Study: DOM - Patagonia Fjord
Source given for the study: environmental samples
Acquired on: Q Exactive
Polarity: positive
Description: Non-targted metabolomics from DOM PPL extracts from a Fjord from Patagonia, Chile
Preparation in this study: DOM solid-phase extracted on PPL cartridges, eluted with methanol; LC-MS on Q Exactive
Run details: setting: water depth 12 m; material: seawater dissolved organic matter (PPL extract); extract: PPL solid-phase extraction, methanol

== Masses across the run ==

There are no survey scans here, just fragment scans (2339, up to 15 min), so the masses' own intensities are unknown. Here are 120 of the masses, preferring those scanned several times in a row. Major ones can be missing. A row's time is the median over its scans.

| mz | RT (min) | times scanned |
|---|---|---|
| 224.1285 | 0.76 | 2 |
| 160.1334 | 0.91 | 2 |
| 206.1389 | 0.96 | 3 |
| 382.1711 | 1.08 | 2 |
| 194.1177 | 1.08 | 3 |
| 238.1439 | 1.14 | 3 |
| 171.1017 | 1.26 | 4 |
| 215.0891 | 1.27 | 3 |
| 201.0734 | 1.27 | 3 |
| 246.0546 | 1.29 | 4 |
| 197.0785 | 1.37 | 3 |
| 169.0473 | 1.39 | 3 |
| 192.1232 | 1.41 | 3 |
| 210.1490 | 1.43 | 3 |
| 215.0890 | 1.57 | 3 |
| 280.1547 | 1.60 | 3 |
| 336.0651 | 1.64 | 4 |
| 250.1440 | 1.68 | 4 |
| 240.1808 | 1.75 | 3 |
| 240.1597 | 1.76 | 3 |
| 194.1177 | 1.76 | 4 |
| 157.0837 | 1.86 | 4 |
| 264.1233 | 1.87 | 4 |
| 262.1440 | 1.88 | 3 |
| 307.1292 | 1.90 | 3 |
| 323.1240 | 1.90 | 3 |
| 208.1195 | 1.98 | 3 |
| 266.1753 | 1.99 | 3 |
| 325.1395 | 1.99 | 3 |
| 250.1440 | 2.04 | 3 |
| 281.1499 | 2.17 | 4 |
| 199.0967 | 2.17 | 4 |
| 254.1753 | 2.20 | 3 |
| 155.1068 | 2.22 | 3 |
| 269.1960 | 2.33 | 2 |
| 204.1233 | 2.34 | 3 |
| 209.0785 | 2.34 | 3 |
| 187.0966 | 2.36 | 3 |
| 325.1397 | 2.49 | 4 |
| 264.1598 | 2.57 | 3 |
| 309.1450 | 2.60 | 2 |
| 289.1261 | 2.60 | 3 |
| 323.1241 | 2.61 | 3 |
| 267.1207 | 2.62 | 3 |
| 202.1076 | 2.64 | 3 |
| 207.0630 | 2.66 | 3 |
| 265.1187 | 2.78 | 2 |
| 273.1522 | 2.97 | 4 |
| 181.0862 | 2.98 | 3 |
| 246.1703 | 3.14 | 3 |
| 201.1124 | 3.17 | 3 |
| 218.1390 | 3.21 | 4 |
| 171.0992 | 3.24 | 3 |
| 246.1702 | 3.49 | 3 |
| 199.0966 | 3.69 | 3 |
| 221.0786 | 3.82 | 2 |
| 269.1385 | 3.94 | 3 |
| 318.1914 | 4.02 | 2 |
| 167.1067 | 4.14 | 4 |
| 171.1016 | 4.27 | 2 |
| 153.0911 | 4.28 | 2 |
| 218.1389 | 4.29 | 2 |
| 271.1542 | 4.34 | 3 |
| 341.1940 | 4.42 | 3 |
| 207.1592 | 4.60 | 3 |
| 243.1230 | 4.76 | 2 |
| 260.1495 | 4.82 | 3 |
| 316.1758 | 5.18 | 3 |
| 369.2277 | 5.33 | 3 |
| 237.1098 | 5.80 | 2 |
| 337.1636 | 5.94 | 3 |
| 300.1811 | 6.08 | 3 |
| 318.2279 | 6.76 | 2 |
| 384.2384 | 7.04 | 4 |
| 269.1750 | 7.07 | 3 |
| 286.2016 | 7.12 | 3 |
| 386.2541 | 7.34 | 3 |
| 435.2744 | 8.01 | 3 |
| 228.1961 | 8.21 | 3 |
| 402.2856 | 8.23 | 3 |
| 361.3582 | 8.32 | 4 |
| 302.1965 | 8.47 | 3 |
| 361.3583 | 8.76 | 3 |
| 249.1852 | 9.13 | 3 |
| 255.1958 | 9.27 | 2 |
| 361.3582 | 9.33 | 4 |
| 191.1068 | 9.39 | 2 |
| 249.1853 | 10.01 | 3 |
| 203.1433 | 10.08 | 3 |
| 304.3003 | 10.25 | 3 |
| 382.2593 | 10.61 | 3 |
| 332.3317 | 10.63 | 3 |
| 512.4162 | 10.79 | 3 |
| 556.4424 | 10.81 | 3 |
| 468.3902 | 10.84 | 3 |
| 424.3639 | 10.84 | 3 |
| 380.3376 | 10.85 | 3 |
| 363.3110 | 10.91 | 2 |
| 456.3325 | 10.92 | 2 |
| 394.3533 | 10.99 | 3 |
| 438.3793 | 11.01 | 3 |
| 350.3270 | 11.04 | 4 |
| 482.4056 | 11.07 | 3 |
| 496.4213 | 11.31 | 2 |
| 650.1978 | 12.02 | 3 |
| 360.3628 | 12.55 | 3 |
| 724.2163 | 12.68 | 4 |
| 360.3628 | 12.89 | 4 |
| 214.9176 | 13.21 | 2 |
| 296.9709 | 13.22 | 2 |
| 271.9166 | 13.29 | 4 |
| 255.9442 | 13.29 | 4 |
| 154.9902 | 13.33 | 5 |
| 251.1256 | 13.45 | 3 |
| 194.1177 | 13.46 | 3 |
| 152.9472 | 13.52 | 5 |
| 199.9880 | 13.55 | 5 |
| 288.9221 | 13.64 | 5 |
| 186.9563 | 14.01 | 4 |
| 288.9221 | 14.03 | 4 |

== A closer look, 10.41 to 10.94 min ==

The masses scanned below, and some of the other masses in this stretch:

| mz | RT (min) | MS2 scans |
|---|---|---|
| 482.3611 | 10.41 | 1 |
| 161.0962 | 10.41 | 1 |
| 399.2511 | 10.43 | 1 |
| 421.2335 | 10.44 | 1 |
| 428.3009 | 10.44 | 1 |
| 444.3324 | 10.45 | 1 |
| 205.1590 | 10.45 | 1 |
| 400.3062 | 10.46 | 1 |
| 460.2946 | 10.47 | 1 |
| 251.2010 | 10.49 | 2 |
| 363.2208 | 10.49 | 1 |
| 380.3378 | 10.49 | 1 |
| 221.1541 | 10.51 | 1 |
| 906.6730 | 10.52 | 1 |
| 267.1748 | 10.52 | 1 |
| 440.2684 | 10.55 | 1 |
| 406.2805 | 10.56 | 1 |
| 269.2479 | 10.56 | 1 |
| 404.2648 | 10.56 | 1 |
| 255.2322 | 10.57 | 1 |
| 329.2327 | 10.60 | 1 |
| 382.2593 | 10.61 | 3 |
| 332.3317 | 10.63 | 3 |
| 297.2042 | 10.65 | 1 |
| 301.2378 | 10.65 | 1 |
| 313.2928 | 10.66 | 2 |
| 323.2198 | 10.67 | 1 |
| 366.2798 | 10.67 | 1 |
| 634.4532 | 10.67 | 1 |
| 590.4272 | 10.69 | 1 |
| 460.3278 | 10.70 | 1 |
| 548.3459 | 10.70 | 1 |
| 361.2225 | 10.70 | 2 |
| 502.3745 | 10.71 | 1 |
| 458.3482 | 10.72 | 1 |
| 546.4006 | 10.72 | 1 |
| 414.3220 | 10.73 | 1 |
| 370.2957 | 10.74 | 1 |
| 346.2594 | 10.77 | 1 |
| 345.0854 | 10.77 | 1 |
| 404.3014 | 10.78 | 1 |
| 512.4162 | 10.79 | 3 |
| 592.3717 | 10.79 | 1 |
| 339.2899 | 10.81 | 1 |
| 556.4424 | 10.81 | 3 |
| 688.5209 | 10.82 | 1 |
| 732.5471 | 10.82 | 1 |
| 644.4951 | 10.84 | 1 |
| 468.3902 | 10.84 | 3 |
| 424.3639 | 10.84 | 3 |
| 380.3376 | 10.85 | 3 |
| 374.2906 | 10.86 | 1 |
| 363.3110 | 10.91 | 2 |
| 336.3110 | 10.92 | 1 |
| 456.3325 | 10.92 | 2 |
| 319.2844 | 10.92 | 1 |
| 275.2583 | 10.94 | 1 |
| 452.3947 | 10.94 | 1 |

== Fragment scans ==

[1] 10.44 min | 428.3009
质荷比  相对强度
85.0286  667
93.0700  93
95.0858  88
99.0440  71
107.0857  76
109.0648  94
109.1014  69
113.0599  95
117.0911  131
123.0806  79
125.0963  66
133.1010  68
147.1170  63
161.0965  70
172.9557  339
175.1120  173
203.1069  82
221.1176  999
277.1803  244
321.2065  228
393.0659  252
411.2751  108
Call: Likely formula C23H38O6 ([M+NH4]+, ion C23H42NO6+). (p = 0.79)

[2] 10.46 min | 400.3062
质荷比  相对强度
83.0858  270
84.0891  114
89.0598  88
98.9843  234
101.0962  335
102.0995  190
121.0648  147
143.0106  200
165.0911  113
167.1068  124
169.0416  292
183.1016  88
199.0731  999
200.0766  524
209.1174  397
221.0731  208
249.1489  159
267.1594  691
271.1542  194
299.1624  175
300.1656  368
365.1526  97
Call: The ion is C22H42NO5+. Much of the strong signal is not assigned to this ion.

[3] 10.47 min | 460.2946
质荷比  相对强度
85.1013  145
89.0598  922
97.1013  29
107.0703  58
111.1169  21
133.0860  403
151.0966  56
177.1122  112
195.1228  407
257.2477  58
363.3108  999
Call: Likely CCCCCCCCCCCCOCCOCCOCCOCCOS(=O)(=O)O or a close isomer (C20H42O8S, [M+NH4]+). (p = 0.75) Class: Organic sulfuric acids and derivatives.

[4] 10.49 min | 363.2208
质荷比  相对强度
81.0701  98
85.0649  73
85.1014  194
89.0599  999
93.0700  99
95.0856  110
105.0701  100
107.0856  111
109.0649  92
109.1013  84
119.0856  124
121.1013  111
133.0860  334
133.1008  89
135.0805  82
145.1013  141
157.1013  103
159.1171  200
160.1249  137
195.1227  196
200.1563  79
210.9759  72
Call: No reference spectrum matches. Candidate ion formulas, none certain: C18H35O5S+, score 0.25. Small ions: 159.1171 C12H15+, 145.1013 C11H13+, 119.0856 C9H11+, 89.0599 C4H9O2+, 85.1014 C6H13+. Often a marker: 89.0599 (polyethylene glycol unit); isomers are possible.

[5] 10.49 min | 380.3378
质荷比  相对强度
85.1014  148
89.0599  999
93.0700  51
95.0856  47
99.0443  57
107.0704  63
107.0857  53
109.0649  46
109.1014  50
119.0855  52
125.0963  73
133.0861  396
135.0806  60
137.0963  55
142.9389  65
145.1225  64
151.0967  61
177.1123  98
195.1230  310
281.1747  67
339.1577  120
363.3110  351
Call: Likely 3,6,9,12-Tetraoxatetracosan-1-ol, CCCCCCCCCCCCOCCOCCOCCOCCO or a close isomer (C20H42O5, [M+NH4]+). (p = 0.78) Class: Organooxygen compounds.

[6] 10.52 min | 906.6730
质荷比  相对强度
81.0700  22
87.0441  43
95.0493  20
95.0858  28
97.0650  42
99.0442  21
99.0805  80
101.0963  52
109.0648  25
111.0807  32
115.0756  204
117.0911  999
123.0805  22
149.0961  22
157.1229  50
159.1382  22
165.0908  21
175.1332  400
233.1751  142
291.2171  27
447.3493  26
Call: [M+NH4]+ of C45H92O16, probably CC(O)COC(C)COC(C)COC(C)COC(C)COC(C)COC(C)COC(C)COC(C)COC(C)COC(C)COC(C)COC(C)COC(C)COC(C)CO. (p = 0.76). Class: Organooxygen compounds.
Possible structures for C45H92O16 [M+NH4]+ (probability): CC(O)COC(C)COC(C)COC(C)COC(C)COC(C)COC(C)COC(C)COC(C)COC(C)COC(C)COC(C)COC(C)COC(C)COC(C)CO 0.76 | none of these 0.24

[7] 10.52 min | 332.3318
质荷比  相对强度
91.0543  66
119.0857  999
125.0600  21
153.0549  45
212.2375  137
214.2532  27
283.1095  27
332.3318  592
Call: Assigned product ions: 212.2375 C14H30N+, 119.0857 C9H11+, 91.0543 C7H7+. Likely dodecyl-[(4-ethylphenyl)methyl]-dimethylazanium, CCCCCCCCCCCC[N+](C)(C)Cc1ccc(CC)cc1 or a close isomer (C23H42N, [M]+). (p = 0.70) Class: Benzene and substituted derivatives.

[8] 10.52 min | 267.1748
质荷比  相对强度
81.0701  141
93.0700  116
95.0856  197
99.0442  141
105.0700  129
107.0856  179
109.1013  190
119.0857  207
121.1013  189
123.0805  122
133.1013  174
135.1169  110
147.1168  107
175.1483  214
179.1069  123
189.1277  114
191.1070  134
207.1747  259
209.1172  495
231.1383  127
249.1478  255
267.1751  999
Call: Best ion formula, uncertain: C19H23O+. The call may need more than this one scan. (p = 0.55)

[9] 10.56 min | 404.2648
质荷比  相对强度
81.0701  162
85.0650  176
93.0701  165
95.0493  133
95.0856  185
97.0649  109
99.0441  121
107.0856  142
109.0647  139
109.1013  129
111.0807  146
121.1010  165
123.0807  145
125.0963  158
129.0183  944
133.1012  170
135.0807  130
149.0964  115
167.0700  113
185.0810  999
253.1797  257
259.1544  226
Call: Peaks explained: 259.1544 C13H23O5+, 253.1797 C15H25O3+, 185.0810 C9H13O4+, 129.0183 C5H5O4+, 95.0856 C7H11+, 85.0650 C5H9O+. Likely formula C20H34O7 ([M+NH4]+, ion C20H38NO7+). (p = 0.80)

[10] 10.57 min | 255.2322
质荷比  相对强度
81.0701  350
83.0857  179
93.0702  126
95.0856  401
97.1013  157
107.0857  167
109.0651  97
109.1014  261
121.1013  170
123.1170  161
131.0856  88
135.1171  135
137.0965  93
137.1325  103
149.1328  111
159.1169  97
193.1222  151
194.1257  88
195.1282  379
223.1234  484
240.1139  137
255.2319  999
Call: Assigned ions: 123.1170 C9H15+, 109.1014 C8H13+, 107.0857 C8H11+, 95.0856 C7H11+, 83.0857 C6H11+, 81.0701 C6H9+. The ion is C16H31O2+. (p = 0.99)

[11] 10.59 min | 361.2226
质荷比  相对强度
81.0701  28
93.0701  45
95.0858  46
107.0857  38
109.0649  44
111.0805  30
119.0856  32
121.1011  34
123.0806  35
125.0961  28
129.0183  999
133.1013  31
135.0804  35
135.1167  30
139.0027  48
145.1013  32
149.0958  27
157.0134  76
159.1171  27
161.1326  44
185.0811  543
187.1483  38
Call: [M+H]+ of C18H32O7; a weak lead is Tributyl citrate, CCCCOC(=O)CC(O)(CC(=O)OCCCC)C(=O)OCCCC or something close to it. (p = 0.66)

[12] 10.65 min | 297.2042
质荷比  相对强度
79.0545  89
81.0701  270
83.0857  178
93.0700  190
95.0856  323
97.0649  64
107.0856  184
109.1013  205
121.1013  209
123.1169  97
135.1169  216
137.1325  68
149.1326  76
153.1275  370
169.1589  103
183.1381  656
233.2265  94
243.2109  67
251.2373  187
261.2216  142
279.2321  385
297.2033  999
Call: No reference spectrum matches. No formula scored well. Small ions: 153.1275 C10H17O+, 135.1169 C10H15+, 109.1013 C8H13+, 95.0856 C7H11+, 81.0701 C6H9+.

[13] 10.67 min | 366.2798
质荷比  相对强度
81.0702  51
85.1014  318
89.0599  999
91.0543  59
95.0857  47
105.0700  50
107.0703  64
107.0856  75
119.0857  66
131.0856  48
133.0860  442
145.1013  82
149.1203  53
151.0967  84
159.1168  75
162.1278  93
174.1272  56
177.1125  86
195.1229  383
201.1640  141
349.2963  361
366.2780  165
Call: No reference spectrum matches. No formula scored well. Small ions: 162.1278 C11H16N+, 151.0967 C6H15O4+, 145.1013 C11H13+, 89.0599 C4H9O2+, 85.1014 C6H13+. Often a marker: 89.0599 (polyethylene glycol unit); isomers are possible.

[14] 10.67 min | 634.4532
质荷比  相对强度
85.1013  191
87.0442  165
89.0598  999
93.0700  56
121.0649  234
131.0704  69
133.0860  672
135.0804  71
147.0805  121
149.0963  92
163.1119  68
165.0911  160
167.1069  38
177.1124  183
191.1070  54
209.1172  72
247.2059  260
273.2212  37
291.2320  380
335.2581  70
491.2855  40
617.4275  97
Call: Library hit: Nonoxynol-9; C33H60O10; [M+NH4]+; CCCCCCCCCc1ccc(OCCOCCOCCOCCOCCOCCOCCOCCOCCO)cc1. Belongs to Benzenoids / Phenol ethers.

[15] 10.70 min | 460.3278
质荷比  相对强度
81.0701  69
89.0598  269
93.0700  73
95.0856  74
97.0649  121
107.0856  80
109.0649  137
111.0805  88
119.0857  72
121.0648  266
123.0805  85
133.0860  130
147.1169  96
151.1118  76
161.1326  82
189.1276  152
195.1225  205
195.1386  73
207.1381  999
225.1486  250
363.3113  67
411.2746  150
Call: Likely formula C24H42O7 ([M+NH4]+, ion C24H46NO7+). (p = 0.85)

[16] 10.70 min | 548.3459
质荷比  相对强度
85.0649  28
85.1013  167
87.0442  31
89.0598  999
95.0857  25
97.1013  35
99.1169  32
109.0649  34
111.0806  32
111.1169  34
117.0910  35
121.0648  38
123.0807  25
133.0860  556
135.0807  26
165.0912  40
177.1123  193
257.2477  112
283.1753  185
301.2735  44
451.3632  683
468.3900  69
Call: Assigned ions: 451.3632 C24H51O7+, 283.1753 C12H27O7+, 257.2477 C16H33O2+, 177.1123 C8H17O4+, 89.0598 C4H9O2+, 85.1013 C6H13+. [M+NH4]+ of C24H50O10S; a weak lead is CCCCCCCCCCCCOCCOCCOCCOCCOCCOCCOS(=O)(=O)O or something close to it. (p = 0.69) Class: Organic sulfuric acids and derivatives.

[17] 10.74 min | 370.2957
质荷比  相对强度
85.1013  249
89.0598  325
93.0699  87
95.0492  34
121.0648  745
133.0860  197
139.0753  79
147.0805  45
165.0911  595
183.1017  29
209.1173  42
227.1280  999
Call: Likely formula C21H36O4 ([M+NH4]+, ion C21H40NO4+). (p = 0.99). Class: Phenol ethers.
Possible structures for C21H36O4 [M+NH4]+ (probability): CCCCCCC(C)(C)c1ccc(OCCOCCOCCO)cc1 0.29 | none of these 0.71

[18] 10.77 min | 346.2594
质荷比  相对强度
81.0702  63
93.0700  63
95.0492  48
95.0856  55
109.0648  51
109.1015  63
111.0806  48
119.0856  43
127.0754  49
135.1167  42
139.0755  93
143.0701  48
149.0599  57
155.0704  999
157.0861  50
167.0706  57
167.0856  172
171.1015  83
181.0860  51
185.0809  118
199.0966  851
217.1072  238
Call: Best ion formula, uncertain: C18H36NO5+. (p = 0.60)

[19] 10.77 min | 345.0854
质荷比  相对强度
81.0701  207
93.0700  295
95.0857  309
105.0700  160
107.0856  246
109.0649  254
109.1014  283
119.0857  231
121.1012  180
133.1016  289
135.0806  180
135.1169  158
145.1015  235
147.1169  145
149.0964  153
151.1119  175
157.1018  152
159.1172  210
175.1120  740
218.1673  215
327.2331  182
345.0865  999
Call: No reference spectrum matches. Candidate ion formulas, none certain: C13H18N2O7P+, score 0.25. Small ions: 109.1014 C8H13+, 109.0649 C7H9O+, 107.0856 C8H11+, 95.0857 C7H11+, 93.0700 C7H9+.

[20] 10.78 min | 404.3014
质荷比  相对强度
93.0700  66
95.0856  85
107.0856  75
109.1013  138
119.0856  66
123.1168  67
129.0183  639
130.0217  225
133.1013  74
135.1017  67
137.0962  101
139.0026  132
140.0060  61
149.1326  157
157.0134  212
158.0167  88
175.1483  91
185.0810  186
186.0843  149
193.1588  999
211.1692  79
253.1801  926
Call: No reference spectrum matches. No formula scored well. Small ions: 157.0134 C6H5O5+, 149.1326 C11H17+, 137.0962 C9H13O+, 129.0183 C5H5O4+, 109.1013 C8H13+.

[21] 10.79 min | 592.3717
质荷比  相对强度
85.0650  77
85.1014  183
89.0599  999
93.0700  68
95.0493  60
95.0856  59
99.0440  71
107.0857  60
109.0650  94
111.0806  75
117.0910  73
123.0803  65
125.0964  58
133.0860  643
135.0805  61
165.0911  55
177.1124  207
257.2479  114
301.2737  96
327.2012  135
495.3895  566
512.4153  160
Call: Fragment formulas: 495.3895 C26H55O8+, 327.2012 C14H31O8+, 257.2479 C16H33O2+, 177.1124 C8H17O4+, 89.0599 C4H9O2+, 85.1014 C6H13+. [M+NH4]+ of C26H54O11S; a weak lead is CCCCCCCCCCCCOCCOCCOCCOCCOCCOCCOCCOS(=O)(=O)O or something close to it. (p = 0.54) Class: Organic sulfuric acids and derivatives.

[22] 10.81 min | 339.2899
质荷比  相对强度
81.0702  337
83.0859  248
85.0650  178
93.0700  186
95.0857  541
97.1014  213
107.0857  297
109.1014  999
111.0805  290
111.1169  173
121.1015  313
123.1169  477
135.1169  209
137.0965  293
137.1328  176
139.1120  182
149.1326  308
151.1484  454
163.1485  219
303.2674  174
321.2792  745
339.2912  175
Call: Peaks explained: 321.2792 C21H37O2+, 109.1014 C8H13+, 95.0857 C7H11+. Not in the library, but it fragments like FA 20:2 offset by +30.0106 = +CH2O. So [M+H]+ of C21H38O3. The link is tentative.

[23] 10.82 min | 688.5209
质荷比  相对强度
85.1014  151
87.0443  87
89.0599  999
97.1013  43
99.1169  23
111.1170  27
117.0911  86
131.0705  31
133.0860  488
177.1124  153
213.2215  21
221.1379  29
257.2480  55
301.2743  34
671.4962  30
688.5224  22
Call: Assigned ions: 177.1124 C8H17O4+, 89.0599 C4H9O2+. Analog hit: Polidocanol | CCCCCCCCCCCCOCCOCCOCCOCCOCCOCCOCCOCCOCCO | [M+NH4]+ | delta +88.0524 | +C4H8O2. So [M+NH4]+ of C34H70O12. Treat the relationship as a lead only.

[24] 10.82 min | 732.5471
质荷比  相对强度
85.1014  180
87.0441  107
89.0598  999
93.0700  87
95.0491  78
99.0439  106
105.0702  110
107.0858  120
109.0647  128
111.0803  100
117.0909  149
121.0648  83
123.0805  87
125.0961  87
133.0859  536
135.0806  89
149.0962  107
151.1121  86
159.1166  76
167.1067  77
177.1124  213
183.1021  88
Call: Likely formula C36H74O13 ([M+NH4]+, ion C36H78NO13+). (p = 0.75).
Possible structures for C36H74O13 [M+NH4]+ (probability): CCCCCCCCCCCCOCCOCCOCCOCCOCCOCCOCCOCCOCCOCCOCCOCCO 0.38 | CCCCCCCCOCCOCCOCCOCCOCCOCCOCCOCCOCCOCCOCCOCCOCCCC 0.03 | CCCCCCCOCCOCCOCCOCCOCCOCCOCCOCCOCCOCCOCCOCCOCCCCC 0.03 | CCCCCCOCCOCCOCCOCCOCCOCCOCCOCCOCCOCCOCCOCCOCCCCCC 0.03 | none of these 0.53

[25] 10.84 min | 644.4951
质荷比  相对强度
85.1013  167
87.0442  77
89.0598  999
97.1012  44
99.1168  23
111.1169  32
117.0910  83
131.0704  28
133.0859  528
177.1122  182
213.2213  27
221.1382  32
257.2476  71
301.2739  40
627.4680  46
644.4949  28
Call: Assigned ions: 177.1122 C8H17O4+, 89.0598 C4H9O2+. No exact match. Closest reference: Polidocanol, CCCCCCCCCCCCOCCOCCOCCOCCOCCOCCOCCOCCOCCO ([M+NH4]+ 600.4681), shifted by +44.0262 (+C2H4O). So [M+NH4]+ of C32H66O11. The scaffold is a hypothesis.

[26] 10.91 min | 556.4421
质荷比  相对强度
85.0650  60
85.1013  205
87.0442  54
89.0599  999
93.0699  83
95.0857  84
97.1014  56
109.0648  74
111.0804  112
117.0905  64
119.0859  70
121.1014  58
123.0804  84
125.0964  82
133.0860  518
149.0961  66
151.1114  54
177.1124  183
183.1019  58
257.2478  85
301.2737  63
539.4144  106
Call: Likely formula C28H58O9 ([M+NH4]+, ion C28H62NO9+). (p = 0.92). Class: Organooxygen compounds.
Possible structures for C28H58O9 [M+NH4]+ (probability): Octaethylene glycol monododecyl ether, CCCCCCCCCCCCOCCOCCOCCOCCOCCOCCOCCOCCO 0.49 | none of these 0.51

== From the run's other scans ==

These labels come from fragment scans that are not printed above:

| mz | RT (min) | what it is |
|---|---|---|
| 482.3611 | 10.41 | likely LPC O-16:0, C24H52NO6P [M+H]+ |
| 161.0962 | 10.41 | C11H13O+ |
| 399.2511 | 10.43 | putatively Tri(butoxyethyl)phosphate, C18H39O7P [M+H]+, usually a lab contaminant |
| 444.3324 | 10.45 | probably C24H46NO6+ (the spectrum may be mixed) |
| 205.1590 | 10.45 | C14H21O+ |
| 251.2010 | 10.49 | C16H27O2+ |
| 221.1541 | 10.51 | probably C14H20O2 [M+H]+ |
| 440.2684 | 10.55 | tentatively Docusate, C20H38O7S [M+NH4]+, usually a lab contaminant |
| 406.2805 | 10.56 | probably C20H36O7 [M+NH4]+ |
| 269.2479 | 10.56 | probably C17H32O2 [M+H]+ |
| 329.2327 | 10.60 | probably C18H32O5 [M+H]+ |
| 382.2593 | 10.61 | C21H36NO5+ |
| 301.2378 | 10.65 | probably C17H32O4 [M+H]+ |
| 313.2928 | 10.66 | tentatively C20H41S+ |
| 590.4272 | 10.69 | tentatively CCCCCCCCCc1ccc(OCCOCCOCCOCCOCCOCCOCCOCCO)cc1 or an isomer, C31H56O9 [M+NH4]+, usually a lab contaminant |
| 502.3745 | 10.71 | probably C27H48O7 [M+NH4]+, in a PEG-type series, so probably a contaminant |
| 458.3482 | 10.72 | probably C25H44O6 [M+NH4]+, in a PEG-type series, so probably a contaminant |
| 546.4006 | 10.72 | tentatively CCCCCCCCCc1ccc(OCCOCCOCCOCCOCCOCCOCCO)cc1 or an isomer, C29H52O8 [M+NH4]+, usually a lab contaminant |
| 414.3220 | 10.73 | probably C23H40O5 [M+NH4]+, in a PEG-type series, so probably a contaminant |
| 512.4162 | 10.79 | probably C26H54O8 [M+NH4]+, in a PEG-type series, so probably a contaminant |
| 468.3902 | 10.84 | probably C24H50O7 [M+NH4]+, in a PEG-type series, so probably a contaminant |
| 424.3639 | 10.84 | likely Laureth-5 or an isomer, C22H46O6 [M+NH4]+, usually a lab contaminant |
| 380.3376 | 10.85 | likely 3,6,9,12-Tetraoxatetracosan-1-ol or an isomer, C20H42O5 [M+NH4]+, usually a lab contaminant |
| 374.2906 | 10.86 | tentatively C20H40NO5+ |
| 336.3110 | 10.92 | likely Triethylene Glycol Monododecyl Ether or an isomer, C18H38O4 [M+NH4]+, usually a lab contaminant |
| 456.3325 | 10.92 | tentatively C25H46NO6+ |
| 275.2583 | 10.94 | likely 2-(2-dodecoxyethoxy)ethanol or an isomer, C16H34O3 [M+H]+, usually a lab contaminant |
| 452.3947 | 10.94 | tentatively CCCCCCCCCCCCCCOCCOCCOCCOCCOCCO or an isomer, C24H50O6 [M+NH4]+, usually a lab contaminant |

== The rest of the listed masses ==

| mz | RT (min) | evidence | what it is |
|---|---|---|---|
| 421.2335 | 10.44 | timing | probably [M+Na]+ of the molecule that gives 399.2511 (putatively Tri(butoxyethyl)phosphate), usually a lab contaminant |
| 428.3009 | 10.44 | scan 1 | probably C23H38O6 [M+NH4]+ |
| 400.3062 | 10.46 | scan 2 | probably C22H42NO5+ (the spectrum may be mixed) |
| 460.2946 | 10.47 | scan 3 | likely CCCCCCCCCCCCOCCOCCOCCOCCOS(=O)(=O)O or an isomer, C20H42O8S [M+NH4]+, usually a lab contaminant |
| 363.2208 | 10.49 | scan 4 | unlabelled |
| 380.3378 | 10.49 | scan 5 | likely 3,6,9,12-Tetraoxatetracosan-1-ol or an isomer, C20H42O5 [M+NH4]+, usually a lab contaminant |
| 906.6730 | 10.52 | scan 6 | likely CC(O)COC(C)COC(C)COC(C)COC(C)COC(C)COC(C)COC(C)COC(C)COC(C)COC(C)COC(C)COC(C)COC(C)COC(C)CO, C45H92O16 [M+NH4]+, usually a lab contaminant |
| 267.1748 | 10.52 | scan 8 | tentatively C19H23O+ |
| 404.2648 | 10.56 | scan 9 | probably C20H34O7 [M+NH4]+ |
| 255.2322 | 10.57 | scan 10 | C16H31O2+ |
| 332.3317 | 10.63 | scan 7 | likely dodecyl-[(4-ethylphenyl)methyl]-dimethylazanium or an isomer, C23H42N [M]+, usually a lab contaminant |
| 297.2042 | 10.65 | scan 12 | unlabelled |
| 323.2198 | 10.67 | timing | probably [M+Na]+ of the molecule that gives 301.2378 (C17H32O4) |
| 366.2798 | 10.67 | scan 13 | unlabelled |
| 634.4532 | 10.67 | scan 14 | putatively Nonoxynol-9, C33H60O10 [M+NH4]+, usually a lab contaminant |
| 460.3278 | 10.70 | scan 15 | probably C24H42O7 [M+NH4]+ |
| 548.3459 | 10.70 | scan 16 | tentatively CCCCCCCCCCCCOCCOCCOCCOCCOCCOCCOS(=O)(=O)O or an isomer, C24H50O10S [M+NH4]+, usually a lab contaminant |
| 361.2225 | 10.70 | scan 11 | tentatively Tributyl citrate or an isomer, C18H32O7 [M+H]+, usually a lab contaminant |
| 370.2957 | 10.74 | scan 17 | probably C21H36O4 [M+NH4]+, in a PEG-type series, so probably a contaminant |
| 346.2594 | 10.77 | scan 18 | tentatively C18H36NO5+ |
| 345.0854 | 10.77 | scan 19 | unlabelled |
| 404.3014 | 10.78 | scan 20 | unlabelled |
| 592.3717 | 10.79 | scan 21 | tentatively CCCCCCCCCCCCOCCOCCOCCOCCOCCOCCOCCOS(=O)(=O)O or an isomer, C26H54O11S [M+NH4]+, usually a lab contaminant |
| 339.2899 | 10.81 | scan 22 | probably C21H38O3 [M+H]+ |
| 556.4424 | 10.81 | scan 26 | probably C28H58O9 [M+NH4]+, in a PEG-type series, so probably a contaminant |
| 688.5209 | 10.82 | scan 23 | probably C34H70O12 [M+NH4]+, in a PEG-type series, so probably a contaminant |
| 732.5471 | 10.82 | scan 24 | probably C36H74O13 [M+NH4]+, in a PEG-type series, so probably a contaminant |
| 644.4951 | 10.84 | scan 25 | probably C32H66O11 [M+NH4]+, in a PEG-type series, so probably a contaminant |
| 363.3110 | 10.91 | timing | probably [M+H]+ of the molecule that gives 380.3376 (likely 3,6,9,12-Tetraoxatetracosan-1-ol or an isomer), usually a lab contaminant |
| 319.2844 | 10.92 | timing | probably [M+H]+ of the molecule that gives 336.3110 (likely Triethylene Glycol Monododecyl Ether or an isomer), usually a lab contaminant |

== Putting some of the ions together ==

- At 10.43 min, 2 masses probably come from one molecule, putatively Tri(butoxyethyl)phosphate (C18H39O7P), usually a lab contaminant: 399.2511 [M+H]+ and 421.2335 [M+Na]+.
- At 10.65 min, 2 masses probably come from one molecule, C17H32O4: 301.2378 [M+H]+ and 323.2198 [M+Na]+.
- At 10.85 min, 2 masses probably come from one molecule, likely 3,6,9,12-Tetraoxatetracosan-1-ol or an isomer (C20H42O5), usually a lab contaminant: 380.3376 [M+NH4]+ and 363.3110 [M+H]+.
- At 10.92 min, 2 masses probably come from one molecule, likely Triethylene Glycol Monododecyl Ether or an isomer (C18H38O4), usually a lab contaminant: 336.3110 [M+NH4]+ and 319.2844 [M+H]+.